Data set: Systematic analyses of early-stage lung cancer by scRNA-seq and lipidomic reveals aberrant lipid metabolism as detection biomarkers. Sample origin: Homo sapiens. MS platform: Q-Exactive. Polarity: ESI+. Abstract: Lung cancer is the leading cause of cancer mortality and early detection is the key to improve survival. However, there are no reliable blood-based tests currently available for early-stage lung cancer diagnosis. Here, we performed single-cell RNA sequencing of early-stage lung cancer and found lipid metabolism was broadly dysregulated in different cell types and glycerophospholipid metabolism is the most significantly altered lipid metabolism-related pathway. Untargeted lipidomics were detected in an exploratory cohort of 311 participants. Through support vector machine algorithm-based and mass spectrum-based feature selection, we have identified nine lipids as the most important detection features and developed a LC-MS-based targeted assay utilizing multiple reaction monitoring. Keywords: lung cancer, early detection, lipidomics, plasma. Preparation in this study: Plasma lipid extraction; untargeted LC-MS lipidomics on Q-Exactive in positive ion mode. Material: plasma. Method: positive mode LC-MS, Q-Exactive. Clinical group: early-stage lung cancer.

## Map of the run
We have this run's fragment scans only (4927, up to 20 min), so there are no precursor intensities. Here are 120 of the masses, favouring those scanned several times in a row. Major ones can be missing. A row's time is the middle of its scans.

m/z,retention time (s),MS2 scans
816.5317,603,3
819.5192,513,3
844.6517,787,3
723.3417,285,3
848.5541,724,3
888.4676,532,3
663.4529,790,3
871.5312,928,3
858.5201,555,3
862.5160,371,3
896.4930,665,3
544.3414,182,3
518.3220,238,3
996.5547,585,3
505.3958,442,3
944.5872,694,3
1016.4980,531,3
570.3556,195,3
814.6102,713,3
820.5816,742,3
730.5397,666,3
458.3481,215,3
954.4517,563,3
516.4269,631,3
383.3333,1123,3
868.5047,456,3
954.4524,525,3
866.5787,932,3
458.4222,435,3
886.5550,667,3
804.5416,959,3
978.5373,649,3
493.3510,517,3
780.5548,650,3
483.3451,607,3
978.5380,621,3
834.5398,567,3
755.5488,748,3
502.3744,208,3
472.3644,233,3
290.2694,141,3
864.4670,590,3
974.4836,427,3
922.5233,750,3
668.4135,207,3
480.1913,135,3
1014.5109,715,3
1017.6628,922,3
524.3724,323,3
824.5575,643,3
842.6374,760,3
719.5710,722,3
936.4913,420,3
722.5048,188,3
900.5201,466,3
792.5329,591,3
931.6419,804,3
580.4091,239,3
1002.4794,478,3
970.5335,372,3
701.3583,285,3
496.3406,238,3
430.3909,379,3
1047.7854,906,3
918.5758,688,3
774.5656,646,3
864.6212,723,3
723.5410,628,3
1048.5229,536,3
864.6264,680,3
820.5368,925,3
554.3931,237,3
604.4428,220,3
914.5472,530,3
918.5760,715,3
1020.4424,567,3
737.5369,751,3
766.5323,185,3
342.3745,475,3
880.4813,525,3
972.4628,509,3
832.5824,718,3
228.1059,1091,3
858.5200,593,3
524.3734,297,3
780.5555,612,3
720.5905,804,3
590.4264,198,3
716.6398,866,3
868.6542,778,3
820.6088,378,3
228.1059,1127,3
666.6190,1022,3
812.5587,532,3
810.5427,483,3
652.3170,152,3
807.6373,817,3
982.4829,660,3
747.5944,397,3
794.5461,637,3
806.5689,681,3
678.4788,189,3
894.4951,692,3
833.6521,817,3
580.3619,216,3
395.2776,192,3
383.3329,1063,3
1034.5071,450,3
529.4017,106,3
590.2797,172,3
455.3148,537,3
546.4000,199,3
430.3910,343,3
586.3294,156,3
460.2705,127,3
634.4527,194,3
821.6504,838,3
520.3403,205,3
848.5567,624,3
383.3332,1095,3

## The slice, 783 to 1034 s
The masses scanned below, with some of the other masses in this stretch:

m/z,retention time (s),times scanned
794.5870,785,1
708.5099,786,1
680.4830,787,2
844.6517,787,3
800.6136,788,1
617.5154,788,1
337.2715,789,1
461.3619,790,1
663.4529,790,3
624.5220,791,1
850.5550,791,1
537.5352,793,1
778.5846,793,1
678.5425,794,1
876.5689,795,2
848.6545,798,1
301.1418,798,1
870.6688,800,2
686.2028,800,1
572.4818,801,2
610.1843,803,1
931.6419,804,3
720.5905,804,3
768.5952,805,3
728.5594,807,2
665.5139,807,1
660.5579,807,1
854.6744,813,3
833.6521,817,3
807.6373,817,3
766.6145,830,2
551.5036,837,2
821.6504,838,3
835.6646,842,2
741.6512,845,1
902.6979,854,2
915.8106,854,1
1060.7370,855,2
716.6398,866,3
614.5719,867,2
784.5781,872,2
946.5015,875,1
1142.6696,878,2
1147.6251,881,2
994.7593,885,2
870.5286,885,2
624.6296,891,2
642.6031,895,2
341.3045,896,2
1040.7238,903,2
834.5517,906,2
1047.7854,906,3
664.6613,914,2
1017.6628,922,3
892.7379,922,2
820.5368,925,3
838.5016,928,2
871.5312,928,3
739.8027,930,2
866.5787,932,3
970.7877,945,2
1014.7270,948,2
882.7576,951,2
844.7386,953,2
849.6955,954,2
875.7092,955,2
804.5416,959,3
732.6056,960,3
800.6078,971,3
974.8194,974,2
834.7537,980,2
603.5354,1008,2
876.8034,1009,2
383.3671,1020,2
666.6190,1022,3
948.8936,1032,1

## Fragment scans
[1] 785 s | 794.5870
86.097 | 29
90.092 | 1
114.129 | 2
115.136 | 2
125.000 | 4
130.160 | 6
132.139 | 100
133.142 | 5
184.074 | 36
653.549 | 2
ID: By mass alone: 132.139 C7H18NO+, 130.160 C8H20N+, 86.097 C5H12N+.

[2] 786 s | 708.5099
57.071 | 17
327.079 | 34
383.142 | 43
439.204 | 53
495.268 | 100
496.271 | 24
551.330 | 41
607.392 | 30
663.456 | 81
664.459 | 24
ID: Neutral losses: C2H7N to 663.456. By mass alone: 57.071 C4H9+.

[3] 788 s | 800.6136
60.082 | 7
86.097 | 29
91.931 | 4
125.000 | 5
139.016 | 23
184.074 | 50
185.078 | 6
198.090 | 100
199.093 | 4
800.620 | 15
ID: [M]+ of C45H87NO8P; a weak lead is CCCCCCCCC=CCCCCCCCC(=O)OCC(COP(=O)(OC)OCC[N+](C)(C)C)OC(=O)CCCCCCCC=CCCCCCCCC or something close to it. Confidence 0.59. Likely class: Glycerophospholipids.
Peak formulas, by exact mass: 800.620 precursor; 198.090 C6H17NO4P+; 184.074 C5H15NO4P+; 139.016 C3H8O4P+; 125.000 C2H6O4P+; 86.097 C5H12N+; 60.082 C3H10N+

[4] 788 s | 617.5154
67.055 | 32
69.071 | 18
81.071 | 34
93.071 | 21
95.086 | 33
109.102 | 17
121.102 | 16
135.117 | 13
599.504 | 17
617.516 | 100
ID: Tentative composition C39H69O5+.
Peak formulas, by exact mass: 617.516 precursor; 599.504 C39H67O4+; 135.117 C10H15+; 121.102 C9H13+; 109.102 C8H13+; 95.086 C7H11+; 93.071 C7H9+; 81.071 C6H9+; 69.071 C5H9+; 67.055 C5H7+

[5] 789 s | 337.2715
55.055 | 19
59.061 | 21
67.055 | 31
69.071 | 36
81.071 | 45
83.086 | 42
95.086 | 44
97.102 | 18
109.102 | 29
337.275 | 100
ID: Tentatively the lipid MG 18:2 (C21H38O4, [M+H-H2O]+). Confidence 0.68.
Peak formulas, by exact mass: 337.275 precursor; 109.102 C8H13+; 97.102 C7H13+; 95.086 C7H11+; 83.086 C6H11+; 81.071 C6H9+; 69.071 C5H9+; 67.055 C5H7+; 55.055 C4H7+

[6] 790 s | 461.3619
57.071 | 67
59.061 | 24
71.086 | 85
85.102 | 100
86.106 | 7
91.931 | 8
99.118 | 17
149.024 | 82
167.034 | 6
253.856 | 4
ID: [M+H]+ of C29H48O4; a weak lead is CC(C)CCCCCCCCOC(=O)c1ccccc1C(=O)OCCCCCCCC(C)C or something close to it. Confidence 0.51. Likely class: Benzene and substituted derivatives.
Candidates for C29H48O4 [M+H]+, with the chance of each: CC(C)CCCCCCCCOC(=O)c1ccccc1C(=O)OCCCCCCCC(C)C 11%; 1-O-decyl 2-O-undecyl benzene-1,2-dicarboxylate, CCCCCCCCCCCOC(=O)c1ccccc1C(=O)OCCCCCCCCCC 8%; CC(C)CCCCCCCCCCOC(=O)c1ccccc1C(=O)OCCCCCC(C)C 5%; 1-O-decyl 2-O-(9-methyldecyl) benzene-1,2-dicarboxylate, CCCCCCCCCCOC(=O)c1ccccc1C(=O)OCCCCCCCCC(C)C 4%; 2-O-(8-methylnonyl) 1-O-undecyl benzene-1,2-dicarboxylate, CCCCCCCCCCCOC(=O)c1ccccc1C(=O)OCCCCCCCC(C)C 3%; other 69%
Peak formulas, by exact mass: 167.034 C8H7O4+; 149.024 C8H5O3+; 99.118 C7H15+; 85.102 C6H13+; 71.086 C5H11+; 57.071 C4H9+

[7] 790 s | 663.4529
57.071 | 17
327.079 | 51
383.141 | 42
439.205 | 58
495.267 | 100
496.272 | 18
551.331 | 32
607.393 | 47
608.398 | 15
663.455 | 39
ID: Putatively Tris(2,4-di-tert-butylphenyl)phosphate (C42H63O4P, [M+H]+): c1(OP(=O)(Oc2ccc(C(C)(C)C)cc2C(C)(C)C)Oc2ccc(C(C)(C)C)cc2C(C)(C)C)ccc(C(C)(C)C)cc1C(C)(C)C. Class: Organic phosphoric acids and derivatives.
Peak formulas, by exact mass: 663.455 precursor; 607.393 C38H56O4P+; 551.331 C34H48O4P+; 495.267 C30H40O4P+; 439.205 C26H32O4P+; 383.141 C22H24O4P+; 327.079 C18H16O4P+

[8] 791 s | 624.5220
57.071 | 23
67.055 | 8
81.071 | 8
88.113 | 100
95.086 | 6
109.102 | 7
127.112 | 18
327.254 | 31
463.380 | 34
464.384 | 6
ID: Composition C37H70NO6+; not identified further. Confidence 0.97. Likely class: Glycerolipids. A better scan would help confirm this.
Peak formulas, by exact mass: 463.380 C29H51O4+; 327.254 C19H35O4+; 127.112 C8H15O+; 109.102 C8H13+; 95.086 C7H11+; 81.071 C6H9+; 67.055 C5H7+; 57.071 C4H9+

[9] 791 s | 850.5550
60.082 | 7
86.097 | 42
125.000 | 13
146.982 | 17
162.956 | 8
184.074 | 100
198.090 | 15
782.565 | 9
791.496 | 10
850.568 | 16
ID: By mass alone: 86.097 C5H12N+, 60.082 C3H10N+.

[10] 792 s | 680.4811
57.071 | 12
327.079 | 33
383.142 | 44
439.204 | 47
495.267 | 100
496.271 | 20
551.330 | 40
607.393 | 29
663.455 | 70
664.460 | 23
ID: Elutes with scan 7, and together they fit one molecule, C42H63O4P, as [M+H]+ there and [M+NH4]+ here. [M+NH4]+ of C42H63O4P, probably Tris(2,4-di-tert-butylphenyl)phosphate, CC(C)(C)c1ccc(OP(=O)(Oc2ccc(C(C)(C)C)cc2C(C)(C)C)Oc2ccc(C(C)(C)C)cc2C(C)(C)C)c(C(C)(C)C)c1. Confidence 0.85. Likely class: Organic phosphoric acids and derivatives.
Candidates for C42H63O4P [M+NH4]+, with the chance of each: Tris(2,4-di-tert-butylphenyl)phosphate, CC(C)(C)c1ccc(OP(=O)(Oc2ccc(C(C)(C)C)cc2C(C)(C)C)Oc2ccc(C(C)(C)C)cc2C(C)(C)C)c(C(C)(C)C)c1 85%; other 15%
Peak formulas, by exact mass: 663.455 C42H64O4P+; 607.393 C38H56O4P+; 551.330 C34H48O4P+; 495.267 C30H40O4P+; 439.204 C26H32O4P+; 383.142 C22H24O4P+; 327.079 C18H16O4P+; 57.071 C4H9+ (piece *C(C)(C)C)

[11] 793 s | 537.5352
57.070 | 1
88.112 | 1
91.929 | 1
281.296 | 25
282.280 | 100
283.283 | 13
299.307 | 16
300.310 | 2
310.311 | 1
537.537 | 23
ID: [M+H]+ of C34H68N2O2; a weak lead is N-[2-(hexadecanoylamino)ethyl]hexadecanamide, CCCCCCCCCCCCCCCC(=O)NCCNC(=O)CCCCCCCCCCCCCCC or something close to it. Confidence 0.68. Likely class: Fatty Acyls.
Peak formulas, by exact mass: 537.537 precursor; 299.307 C18H39N2O+; 282.280 C18H36NO+; 281.296 C18H37N2+

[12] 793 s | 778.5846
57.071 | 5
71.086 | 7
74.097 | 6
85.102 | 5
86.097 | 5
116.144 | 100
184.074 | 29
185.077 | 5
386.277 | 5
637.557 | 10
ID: By mass alone: 116.144 C7H18N+, 86.097 C5H12N+, 74.097 C4H12N+, 71.086 C5H11+.

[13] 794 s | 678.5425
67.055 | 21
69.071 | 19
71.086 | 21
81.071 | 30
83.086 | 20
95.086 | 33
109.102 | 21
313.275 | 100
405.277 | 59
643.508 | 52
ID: Neutral losses: H2O + NH3 to 643.508. By mass alone: 109.102 C8H13+, 95.086 C7H11+, 83.086 C6H11+, 81.071 C6H9+, 71.086 C5H11+, 69.071 C5H9+, 67.055 C5H7+.

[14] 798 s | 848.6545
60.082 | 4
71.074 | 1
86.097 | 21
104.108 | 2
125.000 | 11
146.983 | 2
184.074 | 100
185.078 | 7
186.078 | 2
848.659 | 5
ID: Ion C50H91NO7P+, likely [M+H]+ of C50H90NO7P; structure open. Confidence 0.88.
Peak formulas, by exact mass: 848.659 precursor; 184.074 C5H15NO4P+; 125.000 C2H6O4P+; 86.097 C5H12N+

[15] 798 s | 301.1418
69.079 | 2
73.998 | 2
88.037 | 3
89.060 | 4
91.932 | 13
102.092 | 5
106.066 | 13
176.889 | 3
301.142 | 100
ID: By mass alone: 106.066 C7H8N+, 89.060 C4H9O2+. Often a marker: 89.060 (polyethylene glycol unit); isomers are possible.

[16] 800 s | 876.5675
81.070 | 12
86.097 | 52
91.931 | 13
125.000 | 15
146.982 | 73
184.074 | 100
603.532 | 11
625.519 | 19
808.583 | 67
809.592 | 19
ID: By mass alone: 86.097 C5H12N+, 81.070 C6H9+.

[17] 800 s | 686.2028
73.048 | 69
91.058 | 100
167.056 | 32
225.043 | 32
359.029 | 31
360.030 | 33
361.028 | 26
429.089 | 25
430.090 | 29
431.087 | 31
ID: Likely siloxane background ion. Confidence 0.95.

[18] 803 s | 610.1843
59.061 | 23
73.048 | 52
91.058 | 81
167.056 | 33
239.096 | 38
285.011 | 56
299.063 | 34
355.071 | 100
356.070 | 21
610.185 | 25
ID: Likely siloxane background ion. Confidence 0.95.

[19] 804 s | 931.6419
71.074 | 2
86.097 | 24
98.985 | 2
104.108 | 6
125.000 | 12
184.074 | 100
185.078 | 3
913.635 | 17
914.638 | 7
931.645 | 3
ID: Neutral losses: H2O to 913.635. By mass alone: 104.108 C5H14NO+, 86.097 C5H12N+.

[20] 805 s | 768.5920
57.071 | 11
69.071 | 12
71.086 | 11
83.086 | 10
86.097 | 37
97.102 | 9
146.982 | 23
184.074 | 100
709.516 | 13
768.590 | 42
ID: Tentative composition C44H83NO7P+. Confidence 0.85. Likely class: Glycerophospholipids.
Peak formulas, by exact mass: 768.590 precursor; 709.516 C41H74O7P+; 184.074 C5H15NO4P+; 97.102 C7H13+; 86.097 C5H12N+; 83.086 C6H11+; 71.086 C5H11+; 69.071 C5H9+; 57.071 C4H9+

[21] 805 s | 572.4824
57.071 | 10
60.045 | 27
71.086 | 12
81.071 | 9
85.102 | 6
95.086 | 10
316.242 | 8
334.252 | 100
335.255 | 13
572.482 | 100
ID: By mass alone: 95.086 C7H11+, 85.102 C6H13+, 81.071 C6H9+, 71.086 C5H11+, 60.045 C2H6NO+, 57.071 C4H9+. Ranked ion formulas (unconfirmed): C33H67NO4P+, score 0.23.

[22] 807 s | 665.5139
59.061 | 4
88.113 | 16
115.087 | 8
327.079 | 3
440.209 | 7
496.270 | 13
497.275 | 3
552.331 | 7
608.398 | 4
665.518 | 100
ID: By mass alone: 115.087 C5H11N2O+, 88.113 C5H14N+, 59.061 C2H7N2+.

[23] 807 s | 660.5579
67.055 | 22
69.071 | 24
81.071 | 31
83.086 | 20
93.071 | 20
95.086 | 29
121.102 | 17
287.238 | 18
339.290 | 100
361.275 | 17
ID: diacylglycerol; DG 18:1_20:4; C41H70O5; [M+NH4]+. Double-bond positions are not determined.
Peak formulas, by exact mass: 361.275 C23H37O3+; 339.290 C21H39O3+; 287.238 C20H31O+; 121.102 C9H13+; 95.086 C7H11+; 93.071 C7H9+; 83.086 C6H11+; 81.071 C6H9+; 69.071 C5H9+; 67.055 C5H7+

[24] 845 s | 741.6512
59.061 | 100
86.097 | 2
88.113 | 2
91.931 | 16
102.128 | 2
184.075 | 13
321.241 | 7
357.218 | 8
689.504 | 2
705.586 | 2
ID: Tentative composition C47H85N2O4+. Another ion of the same compound would help confirm this. Confidence 0.60.
Peak formulas, by exact mass: 357.218 C21H29N2O3+; 59.061 C2H7N2+

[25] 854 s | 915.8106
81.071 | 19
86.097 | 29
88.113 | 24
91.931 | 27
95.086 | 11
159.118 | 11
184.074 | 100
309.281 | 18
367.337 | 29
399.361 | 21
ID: By mass alone: 95.086 C7H11+, 88.113 C5H14N+, 86.097 C5H12N+, 81.071 C6H9+.

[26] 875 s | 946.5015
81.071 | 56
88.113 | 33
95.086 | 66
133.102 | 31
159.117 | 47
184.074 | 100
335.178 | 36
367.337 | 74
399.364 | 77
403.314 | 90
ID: By mass alone: 95.086 C7H11+, 88.113 C5H14N+, 81.071 C6H9+.

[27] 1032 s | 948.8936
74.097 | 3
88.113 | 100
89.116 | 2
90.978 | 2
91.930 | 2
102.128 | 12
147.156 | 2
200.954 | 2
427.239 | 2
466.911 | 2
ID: Tentative composition C60H118NO6+. A better scan would help confirm this. Confidence 0.87.

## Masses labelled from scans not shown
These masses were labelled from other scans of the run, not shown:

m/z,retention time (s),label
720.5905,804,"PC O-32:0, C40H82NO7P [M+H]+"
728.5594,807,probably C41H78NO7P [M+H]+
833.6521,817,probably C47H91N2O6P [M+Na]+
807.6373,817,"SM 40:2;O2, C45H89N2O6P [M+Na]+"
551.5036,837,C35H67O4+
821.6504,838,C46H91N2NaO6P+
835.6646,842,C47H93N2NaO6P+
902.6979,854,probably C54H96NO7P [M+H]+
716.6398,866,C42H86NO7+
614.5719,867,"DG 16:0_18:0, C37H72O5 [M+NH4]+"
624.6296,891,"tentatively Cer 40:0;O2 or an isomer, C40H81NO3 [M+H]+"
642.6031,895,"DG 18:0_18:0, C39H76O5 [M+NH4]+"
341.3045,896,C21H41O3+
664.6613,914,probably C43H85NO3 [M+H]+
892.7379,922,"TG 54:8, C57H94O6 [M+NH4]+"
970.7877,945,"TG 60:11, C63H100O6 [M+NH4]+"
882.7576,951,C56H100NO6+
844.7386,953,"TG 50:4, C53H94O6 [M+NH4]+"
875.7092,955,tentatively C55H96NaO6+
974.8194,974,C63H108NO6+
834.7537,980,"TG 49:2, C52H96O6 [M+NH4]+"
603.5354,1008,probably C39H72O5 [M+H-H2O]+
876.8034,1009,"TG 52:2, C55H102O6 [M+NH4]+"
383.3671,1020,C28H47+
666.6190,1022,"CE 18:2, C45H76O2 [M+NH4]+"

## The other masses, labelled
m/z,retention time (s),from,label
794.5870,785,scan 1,unassigned
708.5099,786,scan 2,unassigned
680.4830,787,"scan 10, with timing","probably [M+NH4]+ of the molecule that gives 663.4529 (putatively Tris(2,4-di-tert-butylphenyl)phosphate), usually a lab contaminant"
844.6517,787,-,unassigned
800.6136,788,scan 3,"tentatively CCCCCCCCC=CCCCCCCCC(=O)OCC(COP(=O)(OC)OCC[N+](C)(C)C)OC(=O)CCCCCCCC=CCCCCCCCC or an isomer, C45H87NO8P [M]+"
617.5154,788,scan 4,tentatively C39H69O5+
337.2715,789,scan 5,"tentatively MG 18:2, C21H38O4 [M+H-H2O]+"
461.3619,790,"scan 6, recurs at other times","tentatively CC(C)CCCCCCCCOC(=O)c1ccccc1C(=O)OCCCCCCCC(C)C or an isomer, C29H48O4 [M+H]+, usually a lab contaminant (perhaps background, or a peak's tail)"
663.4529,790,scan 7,"putatively Tris(2,4-di-tert-butylphenyl)phosphate, C42H63O4P [M+H]+, usually a lab contaminant"
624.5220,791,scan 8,probably C37H70NO6+
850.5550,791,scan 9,unassigned
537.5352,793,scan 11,"tentatively N-[2-(hexadecanoylamino)ethyl]hexadecanamide or an isomer, C34H68N2O2 [M+H]+, usually a lab contaminant"
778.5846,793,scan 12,unassigned
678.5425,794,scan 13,unassigned
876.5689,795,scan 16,unassigned
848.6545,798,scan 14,probably C50H90NO7P [M+H]+
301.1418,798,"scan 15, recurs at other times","unassigned (perhaps background, or a peak's tail)"
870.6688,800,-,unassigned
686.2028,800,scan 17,probably a siloxane background ion
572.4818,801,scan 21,unassigned
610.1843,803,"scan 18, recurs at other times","probably a siloxane background ion (perhaps background, or a peak's tail)"
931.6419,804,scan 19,unassigned
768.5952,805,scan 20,tentatively C44H83NO7P+
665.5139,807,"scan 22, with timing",probably [M+Na]+ of the molecule that gives 660.5579 (DG 18:1_20:4)
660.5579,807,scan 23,"DG 18:1_20:4, C41H70O5 [M+NH4]+"
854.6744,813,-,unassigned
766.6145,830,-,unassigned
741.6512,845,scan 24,tentatively C47H85N2O4+
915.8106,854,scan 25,unassigned
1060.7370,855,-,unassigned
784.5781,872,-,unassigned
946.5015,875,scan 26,unassigned
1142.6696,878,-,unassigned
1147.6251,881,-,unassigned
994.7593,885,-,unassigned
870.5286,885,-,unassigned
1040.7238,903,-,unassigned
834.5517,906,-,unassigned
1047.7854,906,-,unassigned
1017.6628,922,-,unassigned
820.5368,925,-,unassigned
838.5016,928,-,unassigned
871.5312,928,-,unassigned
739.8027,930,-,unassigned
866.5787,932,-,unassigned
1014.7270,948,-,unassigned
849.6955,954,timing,probably [M+Na]+ of the molecule that gives 844.7386 (TG 50:4)
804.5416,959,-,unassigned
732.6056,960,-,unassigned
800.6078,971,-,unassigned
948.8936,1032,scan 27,tentatively C60H118NO6+

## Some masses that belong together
- At 790 s, 2 masses probably come from one molecule, putatively Tris(2,4-di-tert-butylphenyl)phosphate (C42H63O4P), usually a lab contaminant: 663.4529 [M+H]+ and 680.4830 [M+NH4]+.
- At 807 s, 2 masses probably come from one molecule, DG 18:1_20:4 (C41H70O5): 660.5579 [M+NH4]+ and 665.5139 [M+Na]+.
- At 953 s, 2 masses probably come from one molecule, TG 50:4 (C53H94O6): 844.7386 [M+NH4]+ and 849.6955 [M+Na]+.